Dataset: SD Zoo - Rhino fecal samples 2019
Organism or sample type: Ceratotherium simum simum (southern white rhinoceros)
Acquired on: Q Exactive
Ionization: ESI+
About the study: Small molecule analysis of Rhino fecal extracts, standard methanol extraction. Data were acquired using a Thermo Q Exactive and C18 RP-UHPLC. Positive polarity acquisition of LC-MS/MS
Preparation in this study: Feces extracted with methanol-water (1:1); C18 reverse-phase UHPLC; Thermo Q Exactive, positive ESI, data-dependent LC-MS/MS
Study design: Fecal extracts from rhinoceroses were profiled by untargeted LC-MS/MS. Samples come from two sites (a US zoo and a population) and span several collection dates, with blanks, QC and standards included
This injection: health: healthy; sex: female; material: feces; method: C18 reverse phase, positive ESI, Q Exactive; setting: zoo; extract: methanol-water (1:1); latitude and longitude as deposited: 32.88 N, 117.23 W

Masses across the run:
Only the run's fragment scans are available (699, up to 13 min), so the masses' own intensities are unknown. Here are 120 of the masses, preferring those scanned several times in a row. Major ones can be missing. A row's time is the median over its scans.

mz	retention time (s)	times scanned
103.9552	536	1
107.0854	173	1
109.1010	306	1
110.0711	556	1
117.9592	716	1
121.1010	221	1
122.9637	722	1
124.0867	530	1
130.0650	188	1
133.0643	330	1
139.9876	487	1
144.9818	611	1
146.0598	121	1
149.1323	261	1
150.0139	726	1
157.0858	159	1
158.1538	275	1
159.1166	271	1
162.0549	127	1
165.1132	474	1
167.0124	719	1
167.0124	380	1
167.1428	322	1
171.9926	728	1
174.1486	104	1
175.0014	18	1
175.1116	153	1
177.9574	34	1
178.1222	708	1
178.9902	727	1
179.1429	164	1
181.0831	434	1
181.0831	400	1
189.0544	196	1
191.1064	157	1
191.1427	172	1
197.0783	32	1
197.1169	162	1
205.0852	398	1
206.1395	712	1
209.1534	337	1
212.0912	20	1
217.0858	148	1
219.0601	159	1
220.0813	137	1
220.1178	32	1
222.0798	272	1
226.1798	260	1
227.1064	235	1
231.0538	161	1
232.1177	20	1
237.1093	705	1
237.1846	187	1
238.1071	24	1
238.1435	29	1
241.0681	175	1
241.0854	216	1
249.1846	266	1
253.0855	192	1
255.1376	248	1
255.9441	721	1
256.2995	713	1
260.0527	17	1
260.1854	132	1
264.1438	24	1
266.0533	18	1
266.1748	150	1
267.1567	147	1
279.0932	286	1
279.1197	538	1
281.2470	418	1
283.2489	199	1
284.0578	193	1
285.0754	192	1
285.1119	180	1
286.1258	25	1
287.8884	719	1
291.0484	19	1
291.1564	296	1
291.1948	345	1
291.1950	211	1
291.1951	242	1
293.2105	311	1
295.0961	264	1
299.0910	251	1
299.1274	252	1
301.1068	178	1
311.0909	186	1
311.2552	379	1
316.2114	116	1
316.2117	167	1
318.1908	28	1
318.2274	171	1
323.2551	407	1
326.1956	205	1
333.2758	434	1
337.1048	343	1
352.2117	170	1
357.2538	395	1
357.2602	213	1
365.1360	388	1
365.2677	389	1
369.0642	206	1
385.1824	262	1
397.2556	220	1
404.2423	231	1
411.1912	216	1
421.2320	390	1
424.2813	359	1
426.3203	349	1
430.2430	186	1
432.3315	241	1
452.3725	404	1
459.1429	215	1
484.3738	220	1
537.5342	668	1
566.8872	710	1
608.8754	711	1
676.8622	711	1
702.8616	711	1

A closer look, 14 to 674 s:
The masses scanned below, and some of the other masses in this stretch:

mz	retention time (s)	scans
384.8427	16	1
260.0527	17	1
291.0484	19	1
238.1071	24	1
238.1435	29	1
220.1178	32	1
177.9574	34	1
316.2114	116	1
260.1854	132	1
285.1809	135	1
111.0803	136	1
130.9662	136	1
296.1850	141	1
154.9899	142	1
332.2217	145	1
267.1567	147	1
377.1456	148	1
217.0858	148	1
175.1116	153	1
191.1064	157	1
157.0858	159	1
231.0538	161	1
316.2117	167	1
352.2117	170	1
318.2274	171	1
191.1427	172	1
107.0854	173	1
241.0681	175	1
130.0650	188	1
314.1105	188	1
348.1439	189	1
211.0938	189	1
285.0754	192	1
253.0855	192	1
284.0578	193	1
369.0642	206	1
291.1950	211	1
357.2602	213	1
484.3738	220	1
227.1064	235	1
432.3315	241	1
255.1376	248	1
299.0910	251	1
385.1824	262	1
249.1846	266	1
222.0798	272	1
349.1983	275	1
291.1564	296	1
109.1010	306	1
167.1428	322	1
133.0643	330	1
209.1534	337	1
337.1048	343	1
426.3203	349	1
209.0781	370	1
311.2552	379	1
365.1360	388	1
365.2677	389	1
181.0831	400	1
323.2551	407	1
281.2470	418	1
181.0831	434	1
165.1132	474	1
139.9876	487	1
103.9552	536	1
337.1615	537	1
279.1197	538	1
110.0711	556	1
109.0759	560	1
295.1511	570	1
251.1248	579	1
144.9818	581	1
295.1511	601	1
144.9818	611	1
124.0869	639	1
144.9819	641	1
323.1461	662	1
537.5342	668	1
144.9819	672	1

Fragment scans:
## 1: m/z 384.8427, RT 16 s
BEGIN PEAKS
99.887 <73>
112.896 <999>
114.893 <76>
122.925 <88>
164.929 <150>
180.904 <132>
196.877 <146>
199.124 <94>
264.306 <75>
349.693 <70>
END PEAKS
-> Likely inorganic or metal-containing ion.

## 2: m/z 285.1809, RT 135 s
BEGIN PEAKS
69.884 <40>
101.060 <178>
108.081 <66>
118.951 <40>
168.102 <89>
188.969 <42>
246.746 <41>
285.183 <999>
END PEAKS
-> By mass alone: 168.102 C9H14NO2+, 108.081 C7H10N+, 101.060 C5H9O2+. Formula candidates: C14H25N2O4+ 0.11.

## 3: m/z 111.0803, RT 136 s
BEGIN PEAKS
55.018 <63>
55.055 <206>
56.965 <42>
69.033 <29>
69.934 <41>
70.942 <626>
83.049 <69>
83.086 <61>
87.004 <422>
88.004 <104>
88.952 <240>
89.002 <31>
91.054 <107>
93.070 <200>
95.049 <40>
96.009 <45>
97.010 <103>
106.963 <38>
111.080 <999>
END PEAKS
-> The ion is C7H11O+.

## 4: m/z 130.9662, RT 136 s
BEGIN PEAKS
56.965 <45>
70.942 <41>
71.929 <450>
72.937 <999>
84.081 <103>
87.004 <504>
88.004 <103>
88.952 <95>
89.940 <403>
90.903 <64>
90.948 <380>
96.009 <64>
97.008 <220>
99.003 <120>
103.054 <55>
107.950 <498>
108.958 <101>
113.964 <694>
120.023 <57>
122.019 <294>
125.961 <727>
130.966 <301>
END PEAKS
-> Likely iron adduct ion: FeC2H5NO2+.

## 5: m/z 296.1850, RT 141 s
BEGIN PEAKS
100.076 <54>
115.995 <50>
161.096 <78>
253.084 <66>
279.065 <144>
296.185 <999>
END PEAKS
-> The ion is C16H26NO4+. This scan alone may not settle the call.

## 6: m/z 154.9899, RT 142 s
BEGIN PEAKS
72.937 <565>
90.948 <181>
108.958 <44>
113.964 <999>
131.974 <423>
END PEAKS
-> Likely inorganic or metal-containing ion.

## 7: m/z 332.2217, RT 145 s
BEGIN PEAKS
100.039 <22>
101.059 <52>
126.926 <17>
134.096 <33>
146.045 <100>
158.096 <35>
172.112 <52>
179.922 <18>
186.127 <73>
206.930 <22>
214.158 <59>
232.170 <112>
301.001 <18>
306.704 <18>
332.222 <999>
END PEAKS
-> Tentative composition C20H30NO3+. This scan alone may not settle the call.
Peak assignments:
100.039: C4H6NO2+
101.059: C5H9O2+
134.096: C9H12N+
158.096: C11H12N+
172.112: C12H14N+
186.127: C13H16N+
214.158: C15H20N+
232.170: C15H22NO+
332.222: precursor

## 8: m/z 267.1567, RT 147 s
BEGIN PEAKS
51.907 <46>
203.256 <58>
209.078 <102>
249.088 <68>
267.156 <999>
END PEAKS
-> Tentative composition C13H24NaO4+. This scan alone may not settle the call.

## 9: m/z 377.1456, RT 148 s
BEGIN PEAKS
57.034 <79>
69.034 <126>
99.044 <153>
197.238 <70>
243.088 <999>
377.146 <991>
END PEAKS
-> Tentatively Riboflavin, Cc1cc2nc3c(=O)[nH]c(=O)nc-3n(CC(O)C(O)C(O)CO)c2cc1C (C17H20N4O6, [M+H]+). Likely class: Pteridines and derivatives.
Peak assignments:
57.034: C3H5O+
69.034: C4H5O+
99.044: C5H7O2+
243.088: C12H11N4O2+
377.146: precursor
Candidates for C17H20N4O6 [M+H]+, with the chance of each:
Riboflavin, Cc1cc2nc3c(=O)[nH]c(=O)nc-3n(CC(O)C(O)C(O)CO)c2cc1C, p=61%
Cc1ccc2c(nc3c(=O)[nH]c(=O)nc-3n2CC(O)C(O)C(O)CO)c1C, p=5%
Cc1cccc2c1nc1c(=O)n(C)c(=O)nc-1n2CC(O)C(O)C(O)CO, p=5%
Cc1ccc2nc3c(=O)[nH]c(=O)nc-3n(CC(O)C(O)C(O)CO)c2c1C, p=4%
none of these, p=25%

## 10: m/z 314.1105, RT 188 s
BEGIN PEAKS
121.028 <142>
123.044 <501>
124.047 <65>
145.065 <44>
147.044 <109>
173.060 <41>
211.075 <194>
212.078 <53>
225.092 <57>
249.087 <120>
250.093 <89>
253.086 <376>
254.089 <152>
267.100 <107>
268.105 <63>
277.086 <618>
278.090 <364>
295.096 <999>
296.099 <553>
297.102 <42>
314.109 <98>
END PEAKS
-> Neutral losses: H2O to 296.099, 2 H2O to 278.090. By mass alone: 123.044 C7H7O2+.

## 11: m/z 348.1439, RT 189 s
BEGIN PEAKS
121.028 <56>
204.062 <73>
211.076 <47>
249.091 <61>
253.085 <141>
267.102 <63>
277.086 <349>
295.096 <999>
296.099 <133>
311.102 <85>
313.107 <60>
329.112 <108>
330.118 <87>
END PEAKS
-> Likely formula C18H18O6 ([M+NH4]+, ion C18H22NO6+).
Peak assignments:
121.028: C7H5O2+
211.076: C14H11O2+
249.091: C17H13O2+
253.085: C16H13O3+
267.102: C17H15O3+
277.086: C18H13O3+
295.096: C18H15O4+ loss of 2 H2O + NH3
313.107: C18H17O5+ loss of H2O + NH3
Candidates for C18H18O6 [M+NH4]+, with the chance of each:
O=C(O)CCc1ccc(O)c(-c2cc(CCC(=O)O)ccc2O)c1, p=12%
none of these, p=88%

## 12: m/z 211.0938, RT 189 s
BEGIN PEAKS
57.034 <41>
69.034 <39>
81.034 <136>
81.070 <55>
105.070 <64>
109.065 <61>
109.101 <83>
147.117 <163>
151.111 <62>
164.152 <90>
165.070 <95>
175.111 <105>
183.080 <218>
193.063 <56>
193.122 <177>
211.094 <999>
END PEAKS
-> Tentative composition C9H16NaO4+. This scan alone may not settle the call.

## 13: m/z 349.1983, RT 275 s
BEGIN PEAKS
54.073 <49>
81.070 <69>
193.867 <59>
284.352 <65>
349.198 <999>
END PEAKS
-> Tentative composition C18H30NaO5+. This scan alone may not settle the call.

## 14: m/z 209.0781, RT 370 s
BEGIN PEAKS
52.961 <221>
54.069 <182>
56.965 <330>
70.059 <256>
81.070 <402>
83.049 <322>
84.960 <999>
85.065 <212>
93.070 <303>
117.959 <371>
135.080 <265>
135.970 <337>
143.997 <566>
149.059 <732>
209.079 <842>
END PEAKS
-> Tentative composition C9H14NaO4+. Possibly formed in the source.

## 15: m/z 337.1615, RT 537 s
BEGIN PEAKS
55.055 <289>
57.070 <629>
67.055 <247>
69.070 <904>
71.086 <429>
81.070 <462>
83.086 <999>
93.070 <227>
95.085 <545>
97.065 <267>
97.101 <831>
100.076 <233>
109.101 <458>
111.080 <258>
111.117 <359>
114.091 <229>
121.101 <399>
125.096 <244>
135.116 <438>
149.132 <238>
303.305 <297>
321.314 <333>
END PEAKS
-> Tentative composition C16H26NaO6+. The call may need more than this one scan.
Peak assignments:
55.055: C4H7+
57.070: C4H9+
67.055: C5H7+
69.070: C5H9+
71.086: C5H11+
81.070: C6H9+
83.086: C6H11+
93.070: C7H9+
95.085: C7H11+
97.065: C6H9O+
97.101: C7H13+
109.101: C8H13+
111.080: C7H11O+
111.117: C8H15+
121.101: C9H13+
125.096: C8H13O+
135.116: C10H15+
149.132: C11H17+

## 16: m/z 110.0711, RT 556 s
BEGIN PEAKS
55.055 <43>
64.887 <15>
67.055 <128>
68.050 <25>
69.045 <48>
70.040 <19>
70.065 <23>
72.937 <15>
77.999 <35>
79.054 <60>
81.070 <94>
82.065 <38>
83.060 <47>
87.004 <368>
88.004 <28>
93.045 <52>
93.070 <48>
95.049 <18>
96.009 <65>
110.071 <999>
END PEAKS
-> Likely formula C5H7N3 ([M+H]+, ion C5H8N3+).

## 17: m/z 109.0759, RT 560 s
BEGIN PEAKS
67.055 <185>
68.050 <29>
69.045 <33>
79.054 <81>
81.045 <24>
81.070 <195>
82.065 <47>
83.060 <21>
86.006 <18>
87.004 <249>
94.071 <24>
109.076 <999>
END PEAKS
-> Likely formula C6H8N2 ([M+H]+, ion C6H9N2+).

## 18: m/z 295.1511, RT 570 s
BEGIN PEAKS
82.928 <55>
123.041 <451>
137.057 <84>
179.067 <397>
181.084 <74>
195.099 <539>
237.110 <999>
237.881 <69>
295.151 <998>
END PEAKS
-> Likely formula C14H24O5 ([M+Na]+, ion C14H24NaO5+).
Peak assignments:
123.041: C5H8NaO2+
137.057: C6H10NaO2+
179.067: C8H12NaO3+
195.099: C9H16NaO3+
237.110: C11H18NaO4+ loss of C3H6O
295.151: precursor
Candidates for C14H24O5 [M+Na]+, with the chance of each:
CC(CC1COC(C)(C)O1)C1OC(C)(C)OC1C=O, p=10%
CC=CC1OC(C)(C)OC1C(O)C1COC(C)(C)O1, p=5%
none of these, p=85%

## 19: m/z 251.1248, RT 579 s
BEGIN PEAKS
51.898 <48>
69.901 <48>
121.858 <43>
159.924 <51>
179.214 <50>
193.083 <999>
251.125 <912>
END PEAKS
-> Tentative composition C12H20NaO4+.
Peak assignments:
193.083: C9H14NaO3+ loss of C3H6O
251.125: precursor

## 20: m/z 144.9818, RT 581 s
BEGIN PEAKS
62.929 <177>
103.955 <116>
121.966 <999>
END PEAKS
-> Likely inorganic or metal-containing ion.

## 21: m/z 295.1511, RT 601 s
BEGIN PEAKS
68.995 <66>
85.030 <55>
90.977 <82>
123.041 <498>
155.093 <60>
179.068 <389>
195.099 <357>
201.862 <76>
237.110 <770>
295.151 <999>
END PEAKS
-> Likely formula C14H24O5 ([M+Na]+, ion C14H24NaO5+).
Peak assignments:
68.995: CH2NaO2+
123.041: C5H8NaO2+
179.068: C8H12NaO3+
195.099: C9H16NaO3+
237.110: C11H18NaO4+ loss of C3H6O
295.151: precursor
Candidates for C14H24O5 [M+Na]+, with the chance of each:
CC(CC1COC(C)(C)O1)C1OC(C)(C)OC1C=O, p=10%
CC=CC1OC(C)(C)OC1C(O)C1COC(C)(C)O1, p=5%
none of these, p=85%

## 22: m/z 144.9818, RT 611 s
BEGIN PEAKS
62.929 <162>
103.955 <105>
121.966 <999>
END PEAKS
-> Likely inorganic or metal-containing ion.

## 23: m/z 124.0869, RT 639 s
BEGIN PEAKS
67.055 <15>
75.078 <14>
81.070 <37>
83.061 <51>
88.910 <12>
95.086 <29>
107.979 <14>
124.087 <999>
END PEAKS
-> The ion is C6H10N3+.

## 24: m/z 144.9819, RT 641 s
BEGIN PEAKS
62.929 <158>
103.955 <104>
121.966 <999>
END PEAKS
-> Likely inorganic or metal-containing ion.

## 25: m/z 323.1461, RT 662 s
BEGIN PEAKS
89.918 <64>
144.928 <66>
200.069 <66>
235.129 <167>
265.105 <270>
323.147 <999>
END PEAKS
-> Tentative composition C15H24NaO6+.
Peak assignments:
235.129: C12H20NaO3+ loss of C3H4O3
265.105: C12H18NaO5+ loss of C3H6O
323.147: precursor

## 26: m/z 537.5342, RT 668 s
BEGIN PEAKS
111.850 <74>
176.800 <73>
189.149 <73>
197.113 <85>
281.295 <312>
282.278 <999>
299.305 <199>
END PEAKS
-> Likely N-[2-(hexadecanoylamino)ethyl]hexadecanamide, CCCCCCCCCCCCCCCC(=O)NCCNC(=O)CCCCCCCCCCCCCCC or a close isomer (C34H68N2O2, [M+H]+). Likely class: Fatty Acyls.
Peak assignments:
281.295: C18H37N2+
282.278: C18H36NO+
299.305: C18H39N2O+

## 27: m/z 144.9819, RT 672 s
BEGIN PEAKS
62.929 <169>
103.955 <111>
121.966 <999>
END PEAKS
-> Likely inorganic or metal-containing ion.

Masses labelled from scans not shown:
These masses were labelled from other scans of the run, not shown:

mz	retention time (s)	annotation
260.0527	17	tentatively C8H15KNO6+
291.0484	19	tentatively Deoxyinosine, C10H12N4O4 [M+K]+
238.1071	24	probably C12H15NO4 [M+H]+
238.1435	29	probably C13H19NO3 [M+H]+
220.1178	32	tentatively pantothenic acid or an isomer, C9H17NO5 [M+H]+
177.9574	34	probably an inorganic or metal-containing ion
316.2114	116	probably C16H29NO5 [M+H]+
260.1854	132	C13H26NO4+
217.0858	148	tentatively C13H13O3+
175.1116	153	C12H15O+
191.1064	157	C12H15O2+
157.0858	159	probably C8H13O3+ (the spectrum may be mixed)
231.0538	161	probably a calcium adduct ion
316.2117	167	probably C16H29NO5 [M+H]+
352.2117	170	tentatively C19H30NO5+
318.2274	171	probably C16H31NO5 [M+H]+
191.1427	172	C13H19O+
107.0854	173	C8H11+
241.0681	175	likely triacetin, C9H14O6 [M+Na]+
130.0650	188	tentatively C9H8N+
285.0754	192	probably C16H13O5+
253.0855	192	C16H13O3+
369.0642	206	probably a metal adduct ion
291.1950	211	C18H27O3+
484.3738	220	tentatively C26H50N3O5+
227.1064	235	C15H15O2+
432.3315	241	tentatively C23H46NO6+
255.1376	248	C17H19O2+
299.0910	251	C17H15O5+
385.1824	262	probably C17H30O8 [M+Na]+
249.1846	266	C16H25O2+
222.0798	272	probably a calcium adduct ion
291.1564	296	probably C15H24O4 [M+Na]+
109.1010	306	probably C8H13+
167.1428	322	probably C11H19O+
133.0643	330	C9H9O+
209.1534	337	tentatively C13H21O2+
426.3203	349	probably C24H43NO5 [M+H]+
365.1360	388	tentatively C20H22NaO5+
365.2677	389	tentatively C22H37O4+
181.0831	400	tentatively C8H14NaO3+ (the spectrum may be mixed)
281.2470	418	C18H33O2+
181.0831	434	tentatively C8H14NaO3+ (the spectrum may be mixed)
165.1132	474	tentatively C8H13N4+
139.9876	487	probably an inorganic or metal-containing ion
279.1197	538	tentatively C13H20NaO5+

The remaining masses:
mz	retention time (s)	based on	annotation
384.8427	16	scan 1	probably an inorganic or metal-containing ion
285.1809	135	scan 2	unassigned
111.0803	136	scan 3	probably C7H11O+
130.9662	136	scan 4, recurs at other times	probably an iron adduct ion (perhaps background, or a peak's tail)
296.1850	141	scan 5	probably C16H26NO4+
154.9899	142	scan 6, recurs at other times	probably an inorganic or metal-containing ion (perhaps background, or a peak's tail)
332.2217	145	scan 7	tentatively C20H30NO3+
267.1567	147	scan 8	tentatively C13H24NaO4+
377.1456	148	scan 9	tentatively Riboflavin, C17H20N4O6 [M+H]+
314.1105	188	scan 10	unassigned
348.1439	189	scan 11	probably C18H18O6 [M+NH4]+
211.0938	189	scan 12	tentatively C9H16NaO4+
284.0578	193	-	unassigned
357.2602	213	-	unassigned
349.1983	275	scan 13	tentatively C18H30NaO5+
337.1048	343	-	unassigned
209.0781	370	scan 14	tentatively C9H14NaO4+
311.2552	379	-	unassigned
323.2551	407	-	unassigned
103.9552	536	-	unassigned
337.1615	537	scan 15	tentatively C16H26NaO6+
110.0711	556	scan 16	probably C5H7N3 [M+H]+
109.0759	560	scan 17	probably C6H8N2 [M+H]+
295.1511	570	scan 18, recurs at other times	probably C14H24O5 [M+Na]+ (perhaps background, or a peak's tail)
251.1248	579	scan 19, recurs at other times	tentatively C12H20NaO4+ (perhaps background, or a peak's tail)
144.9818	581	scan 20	probably an inorganic or metal-containing ion
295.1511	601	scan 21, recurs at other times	probably C14H24O5 [M+Na]+ (perhaps background, or a peak's tail)
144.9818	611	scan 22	probably an inorganic or metal-containing ion
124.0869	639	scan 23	probably C6H10N3+
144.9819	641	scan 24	probably an inorganic or metal-containing ion
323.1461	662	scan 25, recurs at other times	tentatively C15H24NaO6+ (perhaps background, or a peak's tail)
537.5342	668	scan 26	likely N-[2-(hexadecanoylamino)ethyl]hexadecanamide or an isomer, C34H68N2O2 [M+H]+, usually a lab contaminant
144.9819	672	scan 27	probably an inorganic or metal-containing ion